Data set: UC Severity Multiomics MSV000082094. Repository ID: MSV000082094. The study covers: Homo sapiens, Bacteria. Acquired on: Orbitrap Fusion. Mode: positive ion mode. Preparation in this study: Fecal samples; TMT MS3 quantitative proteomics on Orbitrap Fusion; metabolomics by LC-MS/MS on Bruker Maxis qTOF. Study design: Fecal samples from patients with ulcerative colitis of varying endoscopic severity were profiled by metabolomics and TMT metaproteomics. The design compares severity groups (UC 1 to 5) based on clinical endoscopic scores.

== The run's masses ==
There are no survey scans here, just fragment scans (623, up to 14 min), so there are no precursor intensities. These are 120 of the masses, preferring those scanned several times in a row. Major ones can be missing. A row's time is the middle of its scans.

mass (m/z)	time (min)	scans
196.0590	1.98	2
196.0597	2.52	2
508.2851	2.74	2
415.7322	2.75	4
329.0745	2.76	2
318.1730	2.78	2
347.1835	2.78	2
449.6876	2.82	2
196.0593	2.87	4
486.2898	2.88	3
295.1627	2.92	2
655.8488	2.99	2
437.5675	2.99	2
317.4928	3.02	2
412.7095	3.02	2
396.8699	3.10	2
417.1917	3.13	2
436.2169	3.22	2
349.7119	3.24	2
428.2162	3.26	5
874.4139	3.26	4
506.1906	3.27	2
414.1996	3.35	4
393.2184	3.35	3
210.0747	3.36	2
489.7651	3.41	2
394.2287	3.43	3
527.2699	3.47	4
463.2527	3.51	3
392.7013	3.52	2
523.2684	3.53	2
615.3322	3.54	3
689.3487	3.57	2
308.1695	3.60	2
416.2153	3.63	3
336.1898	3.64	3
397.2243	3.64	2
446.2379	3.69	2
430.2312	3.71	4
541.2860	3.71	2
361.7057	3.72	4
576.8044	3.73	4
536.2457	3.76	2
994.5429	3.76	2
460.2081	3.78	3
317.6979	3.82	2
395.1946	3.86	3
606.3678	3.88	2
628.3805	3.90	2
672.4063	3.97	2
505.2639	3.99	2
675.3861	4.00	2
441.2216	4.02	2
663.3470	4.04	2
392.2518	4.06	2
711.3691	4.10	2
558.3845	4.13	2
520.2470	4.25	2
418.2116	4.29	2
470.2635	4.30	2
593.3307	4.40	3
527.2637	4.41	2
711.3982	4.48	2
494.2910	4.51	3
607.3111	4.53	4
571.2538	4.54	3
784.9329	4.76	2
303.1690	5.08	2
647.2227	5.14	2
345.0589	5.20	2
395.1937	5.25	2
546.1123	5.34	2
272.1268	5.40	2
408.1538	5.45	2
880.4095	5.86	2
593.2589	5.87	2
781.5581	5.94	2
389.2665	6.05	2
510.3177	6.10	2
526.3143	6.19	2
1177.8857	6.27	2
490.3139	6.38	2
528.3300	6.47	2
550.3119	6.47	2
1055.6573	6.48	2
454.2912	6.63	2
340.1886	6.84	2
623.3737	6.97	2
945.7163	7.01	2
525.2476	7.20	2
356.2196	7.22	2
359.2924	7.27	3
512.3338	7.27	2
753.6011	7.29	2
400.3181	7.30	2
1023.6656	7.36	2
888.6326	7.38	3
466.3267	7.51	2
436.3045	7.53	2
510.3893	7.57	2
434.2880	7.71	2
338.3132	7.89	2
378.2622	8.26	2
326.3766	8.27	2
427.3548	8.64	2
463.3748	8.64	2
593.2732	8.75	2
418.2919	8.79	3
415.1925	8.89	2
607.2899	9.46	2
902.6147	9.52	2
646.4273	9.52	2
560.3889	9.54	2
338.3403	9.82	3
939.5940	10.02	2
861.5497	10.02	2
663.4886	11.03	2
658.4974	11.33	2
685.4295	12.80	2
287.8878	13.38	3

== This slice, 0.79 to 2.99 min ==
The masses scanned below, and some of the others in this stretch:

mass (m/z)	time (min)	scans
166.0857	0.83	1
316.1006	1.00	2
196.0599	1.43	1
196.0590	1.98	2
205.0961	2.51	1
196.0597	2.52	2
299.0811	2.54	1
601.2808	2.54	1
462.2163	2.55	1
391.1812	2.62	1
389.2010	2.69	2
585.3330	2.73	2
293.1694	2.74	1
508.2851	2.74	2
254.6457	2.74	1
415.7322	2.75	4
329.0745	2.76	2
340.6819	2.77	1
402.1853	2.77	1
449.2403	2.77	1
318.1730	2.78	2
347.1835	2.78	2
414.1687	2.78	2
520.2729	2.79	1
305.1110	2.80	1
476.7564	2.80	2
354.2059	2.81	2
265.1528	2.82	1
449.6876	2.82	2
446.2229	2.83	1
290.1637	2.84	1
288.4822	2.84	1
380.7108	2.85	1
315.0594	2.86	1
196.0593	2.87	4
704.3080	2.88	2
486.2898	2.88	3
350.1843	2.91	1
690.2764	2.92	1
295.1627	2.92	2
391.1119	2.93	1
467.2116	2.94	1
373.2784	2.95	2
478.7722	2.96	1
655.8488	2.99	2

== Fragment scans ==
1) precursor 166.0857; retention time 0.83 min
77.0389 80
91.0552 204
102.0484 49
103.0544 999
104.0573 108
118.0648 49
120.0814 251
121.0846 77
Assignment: Tentative composition C9H12NO2+. This scan alone may not settle the call. Confidence 0.81.
Assigned peaks: 118.0648: C8H8N+ (loss of CH4O2); 103.0544: C8H7+ (loss of CH5NO2); 77.0389: C6H5+ (loss of C3H7NO2)

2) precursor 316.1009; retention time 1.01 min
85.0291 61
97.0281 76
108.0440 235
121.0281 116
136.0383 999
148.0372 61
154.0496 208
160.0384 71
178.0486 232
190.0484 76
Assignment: Likely formula C13H17NO8 ([M+H]+, ion C13H18NO8+). Confidence 0.98.
Assigned peaks: 190.0484: C10H8NO3+; 178.0486: C9H8NO3+; 160.0384: C9H6NO2+; 154.0496: C7H8NO3+; 136.0383: C7H6NO2+; 121.0281: C7H5O2+; 108.0440: C6H6NO+; 97.0281: C5H5O2+; 85.0291: C4H5O2+
Candidates for C13H17NO8 [M+H]+, with the chance of each: O=C(O)c1cc(NC2OC(CO)C(O)C(O)C2O)ccc1O: 18%; O=C(O)c1cccc(O)c1NC1OC(CO)C(O)C(O)C1O (in silico): 4%; none of these: 78%

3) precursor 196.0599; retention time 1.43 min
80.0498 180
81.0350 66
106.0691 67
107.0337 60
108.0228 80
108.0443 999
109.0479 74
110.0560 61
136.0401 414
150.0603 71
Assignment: Likely N-Acetyl Mesalazine, CC(=O)Nc1ccc(O)c(C(=O)O)c1 (C9H9NO4, [M+H]+). This scan alone may not settle the call. Confidence 0.82.
Assigned peaks: 108.0443: C6H6NO+ (loss of C3H4O3); 107.0337: C3H7O4+ (loss of C6H3N); 80.0498: C5H6N+
Candidates for C9H9NO4 [M+H]+, with the chance of each: N-Acetyl Mesalazine, CC(=O)Nc1ccc(O)c(C(=O)O)c1: 82%; none of these: 18%

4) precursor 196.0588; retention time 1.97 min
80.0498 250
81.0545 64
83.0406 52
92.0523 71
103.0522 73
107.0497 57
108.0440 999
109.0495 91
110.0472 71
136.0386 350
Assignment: Likely N-Acetyl Mesalazine, CC(=O)Nc1ccc(O)c(C(=O)O)c1 (C9H9NO4, [M+H]+). Confidence 0.81.
Assigned peaks: 136.0386: C7H6NO2+ (loss of C2H4O2); 108.0440: C6H6NO+ (loss of C3H4O3); 107.0497: C7H7O+ (loss of C2H3NO3); 80.0498: C5H6N+
Candidates for C9H9NO4 [M+H]+, with the chance of each: N-Acetyl Mesalazine, CC(=O)Nc1ccc(O)c(C(=O)O)c1: 81%; none of these: 19%

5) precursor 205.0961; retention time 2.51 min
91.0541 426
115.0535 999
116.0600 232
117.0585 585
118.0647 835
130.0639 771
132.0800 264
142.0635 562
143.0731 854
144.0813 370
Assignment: Likely formula C11H12N2O2 ([M+H]+, ion C11H13N2O2+). This scan alone may not settle the call. Confidence 0.80.
Assigned peaks: 143.0731: C10H9N+•; 132.0800: C9H10N+ (loss of C2H3NO2); 130.0639: C9H8N+ (loss of C2H5NO2); 118.0647: C8H8N+ (loss of C3H5NO2); 115.0535: C9H7+ (loss of C2H6N2O2); 91.0541: C7H7+
Candidates for C11H12N2O2 [M+H]+, with the chance of each: Tryptophan, NC(Cc1c[nH]c2ccccc12)C(=O)O: 13%; none of these: 87%

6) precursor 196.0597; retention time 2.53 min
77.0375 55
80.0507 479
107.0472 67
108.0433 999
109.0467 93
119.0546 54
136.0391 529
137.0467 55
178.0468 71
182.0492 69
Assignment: Likely N-Acetyl Mesalazine, CC(=O)Nc1ccc(O)c(C(=O)O)c1 (C9H9NO4, [M+H]+). Confidence 0.82. Class: Benzene and substituted derivatives. This scan alone may not settle the call.
Assigned peaks: 136.0391: C7H6NO2+ (loss of C2H4O2); 108.0433: C6H6NO+ (loss of C3H4O3); 77.0375: C6H5+ phenyl
Candidates for C9H9NO4 [M+H]+, with the chance of each: N-Acetyl Mesalazine, CC(=O)Nc1ccc(O)c(C(=O)O)c1: 82%; none of these: 18%

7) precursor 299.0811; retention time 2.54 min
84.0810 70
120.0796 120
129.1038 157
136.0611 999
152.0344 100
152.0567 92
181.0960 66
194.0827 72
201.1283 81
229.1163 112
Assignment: Small ions: 84.0810 C5H10N+.

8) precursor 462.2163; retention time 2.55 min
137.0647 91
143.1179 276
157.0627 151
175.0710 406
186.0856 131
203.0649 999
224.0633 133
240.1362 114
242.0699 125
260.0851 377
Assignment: Small ions: 143.1179 C7H15N2O+.

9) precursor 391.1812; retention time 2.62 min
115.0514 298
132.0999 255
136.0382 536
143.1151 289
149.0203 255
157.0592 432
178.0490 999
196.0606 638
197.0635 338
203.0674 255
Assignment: Not annotated.

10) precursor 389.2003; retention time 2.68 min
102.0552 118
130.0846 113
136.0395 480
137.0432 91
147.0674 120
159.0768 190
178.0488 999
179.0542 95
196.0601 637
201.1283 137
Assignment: Small ions: 102.0552 C4H8NO2+.

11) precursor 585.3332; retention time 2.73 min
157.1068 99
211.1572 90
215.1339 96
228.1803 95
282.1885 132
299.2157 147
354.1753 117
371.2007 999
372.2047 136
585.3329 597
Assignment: Likely formula C25H44N8O8 ([M+H]+, ion C25H45N8O8+). Confidence 0.93.
Assigned peaks: 585.3329: C25H45N8O8+ (precursor); 354.1753: C15H24N5O5+; 228.1803: C10H22N5O+
Candidates for C25H44N8O8 [M+H]+, with the chance of each: CC(C)C(NC(=O)C1CCCN1C(=O)C(CC(=O)O)NC(=O)C(NC(=O)C(N)CCCNC(=N)N)C(C)C)C(=O)O (in silico): 17%; none of these: 83%

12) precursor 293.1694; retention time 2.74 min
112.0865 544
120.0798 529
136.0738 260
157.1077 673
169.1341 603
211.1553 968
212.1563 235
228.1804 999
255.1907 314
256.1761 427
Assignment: Small ions: 157.1077 C6H13N4O+, 112.0865 C5H10N3+.

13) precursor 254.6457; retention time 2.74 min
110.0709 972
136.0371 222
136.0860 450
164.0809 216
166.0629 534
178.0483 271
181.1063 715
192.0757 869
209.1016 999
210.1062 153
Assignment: Not annotated.

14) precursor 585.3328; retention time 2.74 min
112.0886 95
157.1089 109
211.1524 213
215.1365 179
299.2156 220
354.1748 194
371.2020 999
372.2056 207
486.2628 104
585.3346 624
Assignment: Likely formula C25H44N8O8 ([M+H]+, ion C25H45N8O8+). Confidence 0.98.
Assigned peaks: 585.3346: C25H45N8O8+ (precursor); 371.2020: C15H27N6O5+; 211.1524: C8H17N7+•
Candidates for C25H44N8O8 [M+H]+, with the chance of each: CC(C)C(NC(=O)C1CCCN1C(=O)C(CC(=O)O)NC(=O)C(NC(=O)C(N)CCCNC(=N)N)C(C)C)C(=O)O (in silico): 17%; none of these: 83%

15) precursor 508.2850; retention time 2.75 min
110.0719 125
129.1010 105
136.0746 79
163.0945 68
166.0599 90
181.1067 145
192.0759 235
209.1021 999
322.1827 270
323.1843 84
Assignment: Likely formula C23H37N7O6 ([M+H]+, ion C23H38N7O6+). This scan alone may not settle the call. Confidence 0.77.
Assigned peaks: 322.1827: C10H24N7O5+; 192.0759: C9H10N3O2+; 181.1067: C7H17O5+; 166.0599: C7H8N3O2+; 136.0746: C8H10NO+; 129.1010: C6H13N2O+

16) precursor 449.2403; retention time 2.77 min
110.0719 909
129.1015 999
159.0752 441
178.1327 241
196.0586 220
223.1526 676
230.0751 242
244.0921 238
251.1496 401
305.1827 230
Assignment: Unknown.

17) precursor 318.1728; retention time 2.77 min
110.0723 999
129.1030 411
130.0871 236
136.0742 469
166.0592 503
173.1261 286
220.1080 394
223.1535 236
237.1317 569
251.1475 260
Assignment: Not annotated.

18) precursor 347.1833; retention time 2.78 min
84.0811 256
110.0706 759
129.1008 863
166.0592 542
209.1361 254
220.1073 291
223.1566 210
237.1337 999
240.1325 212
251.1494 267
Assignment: Small ions: 110.0706 C5H8N3+, 84.0811 C5H10N+. Possible markers: 110.0706 (histidine immonium), 84.0811 (lysine or pipecolate immonium).

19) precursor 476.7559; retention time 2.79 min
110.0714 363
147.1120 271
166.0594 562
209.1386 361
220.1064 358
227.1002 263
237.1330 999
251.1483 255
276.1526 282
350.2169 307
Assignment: Small ions: 147.1120 C6H15N2O2+.

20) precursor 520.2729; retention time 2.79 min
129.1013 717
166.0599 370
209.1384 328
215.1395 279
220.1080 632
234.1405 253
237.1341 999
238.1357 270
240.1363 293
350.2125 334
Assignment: No confident match or formula.

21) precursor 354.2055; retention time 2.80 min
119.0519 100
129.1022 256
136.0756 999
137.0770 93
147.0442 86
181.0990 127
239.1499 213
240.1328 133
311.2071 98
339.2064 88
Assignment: Small ions: 136.0756 C8H10NO+, 129.1022 C6H13N2O+. Possible markers: 136.0756 (tyrosine immonium).

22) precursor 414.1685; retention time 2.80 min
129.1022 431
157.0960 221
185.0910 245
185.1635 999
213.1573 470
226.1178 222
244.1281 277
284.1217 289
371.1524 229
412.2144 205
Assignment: Small ions: 129.1022 C6H13N2O+.

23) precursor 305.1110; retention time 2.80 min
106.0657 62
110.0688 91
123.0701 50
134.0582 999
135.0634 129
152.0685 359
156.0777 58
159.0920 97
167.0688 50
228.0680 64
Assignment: Tentative composition C15H17N2O5+. This scan alone may not settle the call.

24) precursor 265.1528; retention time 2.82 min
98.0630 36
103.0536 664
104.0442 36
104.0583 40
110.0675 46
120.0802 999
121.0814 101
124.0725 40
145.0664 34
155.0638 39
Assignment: [M+H]+ of C14H20N2O3; a weak lead is Phenylalanylvaline, CC(C)C(NC(=O)C(N)Cc1ccccc1)C(=O)O or something close to it. Confidence 0.63.
Assigned peaks: 120.0802: C8H10N+; 103.0536: C8H7+

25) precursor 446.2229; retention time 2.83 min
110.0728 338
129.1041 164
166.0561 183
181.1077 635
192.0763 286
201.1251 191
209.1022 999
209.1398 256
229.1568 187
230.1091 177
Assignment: Unknown.

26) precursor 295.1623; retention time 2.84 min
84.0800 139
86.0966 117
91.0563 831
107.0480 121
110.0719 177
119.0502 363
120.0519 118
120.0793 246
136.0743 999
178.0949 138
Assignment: Tentative composition C15H23N2O4+. This scan alone may not settle the call.

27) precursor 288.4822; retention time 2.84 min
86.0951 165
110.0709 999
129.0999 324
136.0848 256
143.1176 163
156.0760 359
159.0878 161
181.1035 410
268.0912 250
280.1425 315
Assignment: Unassigned.

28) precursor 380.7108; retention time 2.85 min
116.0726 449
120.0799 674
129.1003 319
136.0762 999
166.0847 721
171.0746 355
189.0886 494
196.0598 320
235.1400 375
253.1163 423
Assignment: Small ions: 120.0799 C8H10N+. Possible markers: 120.0799 (phenylalanine immonium).

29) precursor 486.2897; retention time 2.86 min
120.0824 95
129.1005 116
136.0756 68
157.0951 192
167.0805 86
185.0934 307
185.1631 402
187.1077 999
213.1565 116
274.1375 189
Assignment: Likely formula C22H39N5O7 ([M+H]+, ion C22H40N5O7+). Confidence 0.95. Class: Polypeptides.
Assigned peaks: 187.1077: C8H15N2O3+; 185.0934: C11H11N3+•; 167.0805: C8H11N2O2+; 136.0756: C8H10NO+

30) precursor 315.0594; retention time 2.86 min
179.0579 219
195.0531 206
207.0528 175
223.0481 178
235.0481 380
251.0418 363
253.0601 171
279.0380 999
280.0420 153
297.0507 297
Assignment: Likely formula C15H10N2O6 ([M+H]+, ion C15H11N2O6+). Confidence 0.95.
Assigned peaks: 297.0507: C15H9N2O5+ (loss of H2O); 253.0601: C14H9N2O3+ (loss of CH2O3); 251.0418: C11H9NO6+•

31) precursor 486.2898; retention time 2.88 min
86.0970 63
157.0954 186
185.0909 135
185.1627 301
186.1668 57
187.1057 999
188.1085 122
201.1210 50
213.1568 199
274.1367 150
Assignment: Likely formula C22H39N5O7 ([M+H]+, ion C22H40N5O7+). Confidence 0.97. Class: Polypeptides.
Assigned peaks: 185.0909: C8H13N2O3+; 86.0970: C5H12N+

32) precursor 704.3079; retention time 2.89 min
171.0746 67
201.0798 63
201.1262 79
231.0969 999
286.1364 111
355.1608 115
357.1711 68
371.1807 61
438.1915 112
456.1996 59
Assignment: Best formula C35H39F2N9O5 as [M+H]+; not identified further.

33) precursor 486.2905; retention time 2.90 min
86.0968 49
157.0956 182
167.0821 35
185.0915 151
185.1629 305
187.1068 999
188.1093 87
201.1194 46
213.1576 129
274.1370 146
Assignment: Likely formula C22H39N5O7 ([M+H]+, ion C22H40N5O7+). Confidence 1.00.
Assigned peaks: 187.1068: C8H15N2O3+; 185.0915: C8H13N2O3+; 86.0968: C5H12N+

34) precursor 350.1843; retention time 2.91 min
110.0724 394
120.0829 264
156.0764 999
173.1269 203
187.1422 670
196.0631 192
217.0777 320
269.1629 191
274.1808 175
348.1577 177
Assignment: Tentative composition C21H24N3O2+.

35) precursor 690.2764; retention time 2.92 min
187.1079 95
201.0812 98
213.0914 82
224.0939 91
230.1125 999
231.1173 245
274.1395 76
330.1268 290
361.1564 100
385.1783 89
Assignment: Tentative composition C27H44N7O12S+. This scan alone may not settle the call. Confidence 0.64.
Assigned peaks: 230.1125: C9H16N3O4+; 224.0939: C8H18NO4S+; 213.0914: C7H13N6S+; 187.1079: C8H15N2O3+

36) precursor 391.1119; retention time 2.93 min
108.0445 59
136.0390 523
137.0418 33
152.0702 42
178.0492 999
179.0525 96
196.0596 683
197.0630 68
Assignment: The ion is C18H19N2O8+. Confidence 1.00. Class: Benzene and substituted derivatives.
Assigned peaks: 196.0596: C9H10NO4+; 178.0492: C9H8NO3+; 152.0702: C8H10NO2+; 136.0390: C7H6NO2+; 108.0445: C6H6NO+

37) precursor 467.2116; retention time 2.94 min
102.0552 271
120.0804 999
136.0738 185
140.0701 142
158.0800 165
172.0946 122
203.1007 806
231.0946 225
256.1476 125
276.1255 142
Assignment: Small ions: 140.0701 C7H10NO2+, 120.0804 C8H10N+, 102.0552 C4H8NO2+. Possible markers: 120.0804 (phenylalanine immonium).

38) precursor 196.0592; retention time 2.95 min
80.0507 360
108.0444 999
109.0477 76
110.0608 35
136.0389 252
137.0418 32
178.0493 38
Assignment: Likely N-Acetyl Mesalazine, CC(=O)Nc1ccc(O)c(C(=O)O)c1 (C9H9NO4, [M+H]+). Confidence 0.84.
Assigned peaks: 136.0389: C7H6NO2+ (loss of C2H4O2); 108.0444: C6H6NO+ (loss of C3H4O3)
Candidates for C9H9NO4 [M+H]+, with the chance of each: N-Acetyl Mesalazine, CC(=O)Nc1ccc(O)c(C(=O)O)c1: 84%; none of these: 16%

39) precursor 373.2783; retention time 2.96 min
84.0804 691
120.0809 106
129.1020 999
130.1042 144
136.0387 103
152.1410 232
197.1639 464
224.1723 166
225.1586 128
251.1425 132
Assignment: [M+H]+ of C18H36N4O4; a weak lead is Leu-Lys-Leu, CC(C)CC(N)C(=O)NC(CCCCN)C(=O)NC(CC(C)C)C(=O)O or something close to it. Confidence 0.51.
Assigned peaks: 225.1586: C12H21N2O2+; 197.1639: C11H21N2O+; 136.0387: C7H6NO2+; 129.1020: C6H13N2O+; 120.0809: C8H10N+; 84.0804: C5H10N+

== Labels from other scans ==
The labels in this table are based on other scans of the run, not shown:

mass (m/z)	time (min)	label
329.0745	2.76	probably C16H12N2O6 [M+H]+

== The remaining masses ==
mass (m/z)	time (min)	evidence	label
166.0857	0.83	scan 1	tentatively C9H12NO2+
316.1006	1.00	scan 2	probably C13H17NO8 [M+H]+
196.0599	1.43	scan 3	likely N-Acetyl Mesalazine, C9H9NO4 [M+H]+
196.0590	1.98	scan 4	likely N-Acetyl Mesalazine, C9H9NO4 [M+H]+
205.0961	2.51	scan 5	probably C11H12N2O2 [M+H]+
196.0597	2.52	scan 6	likely N-Acetyl Mesalazine, C9H9NO4 [M+H]+
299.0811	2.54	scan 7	unknown
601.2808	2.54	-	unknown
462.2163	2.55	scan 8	unknown
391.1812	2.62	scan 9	unknown
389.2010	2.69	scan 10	unknown
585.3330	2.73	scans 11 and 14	probably C25H44N8O8 [M+H]+
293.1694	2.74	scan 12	unknown
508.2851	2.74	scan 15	probably C23H37N7O6 [M+H]+
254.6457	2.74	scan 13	unknown
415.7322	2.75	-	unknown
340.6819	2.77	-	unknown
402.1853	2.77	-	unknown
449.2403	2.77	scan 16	unknown
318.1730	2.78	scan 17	unknown
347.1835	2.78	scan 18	unknown
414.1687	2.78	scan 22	unknown
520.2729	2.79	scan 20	unknown
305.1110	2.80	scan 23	tentatively C15H17N2O5+
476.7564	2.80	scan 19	unknown
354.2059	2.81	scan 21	unknown
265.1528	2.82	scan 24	tentatively Phenylalanylvaline or an isomer, C14H20N2O3 [M+H]+
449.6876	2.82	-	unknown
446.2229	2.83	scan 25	unknown
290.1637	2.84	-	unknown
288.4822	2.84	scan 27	unknown
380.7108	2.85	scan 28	unknown
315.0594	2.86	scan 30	probably C15H10N2O6 [M+H]+
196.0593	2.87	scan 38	likely N-Acetyl Mesalazine, C9H9NO4 [M+H]+
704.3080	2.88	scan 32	probably C35H39F2N9O5 [M+H]+
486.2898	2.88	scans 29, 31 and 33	probably C22H39N5O7 [M+H]+
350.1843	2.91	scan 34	tentatively C21H24N3O2+
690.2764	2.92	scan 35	tentatively C27H44N7O12S+
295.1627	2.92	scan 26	tentatively C15H23N2O4+
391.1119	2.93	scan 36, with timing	probably [2M+H]+ of the molecule that gives 196.0593 (likely N-Acetyl Mesalazine)
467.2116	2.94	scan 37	unknown
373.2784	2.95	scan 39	tentatively Leu-Lys-Leu or an isomer, C18H36N4O4 [M+H]+
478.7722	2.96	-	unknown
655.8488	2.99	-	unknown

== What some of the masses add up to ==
- At 2.87 min, 2 masses probably come from one molecule, likely N-Acetyl Mesalazine (C9H9NO4): 196.0593 [M+H]+ and 391.1119 [2M+H]+.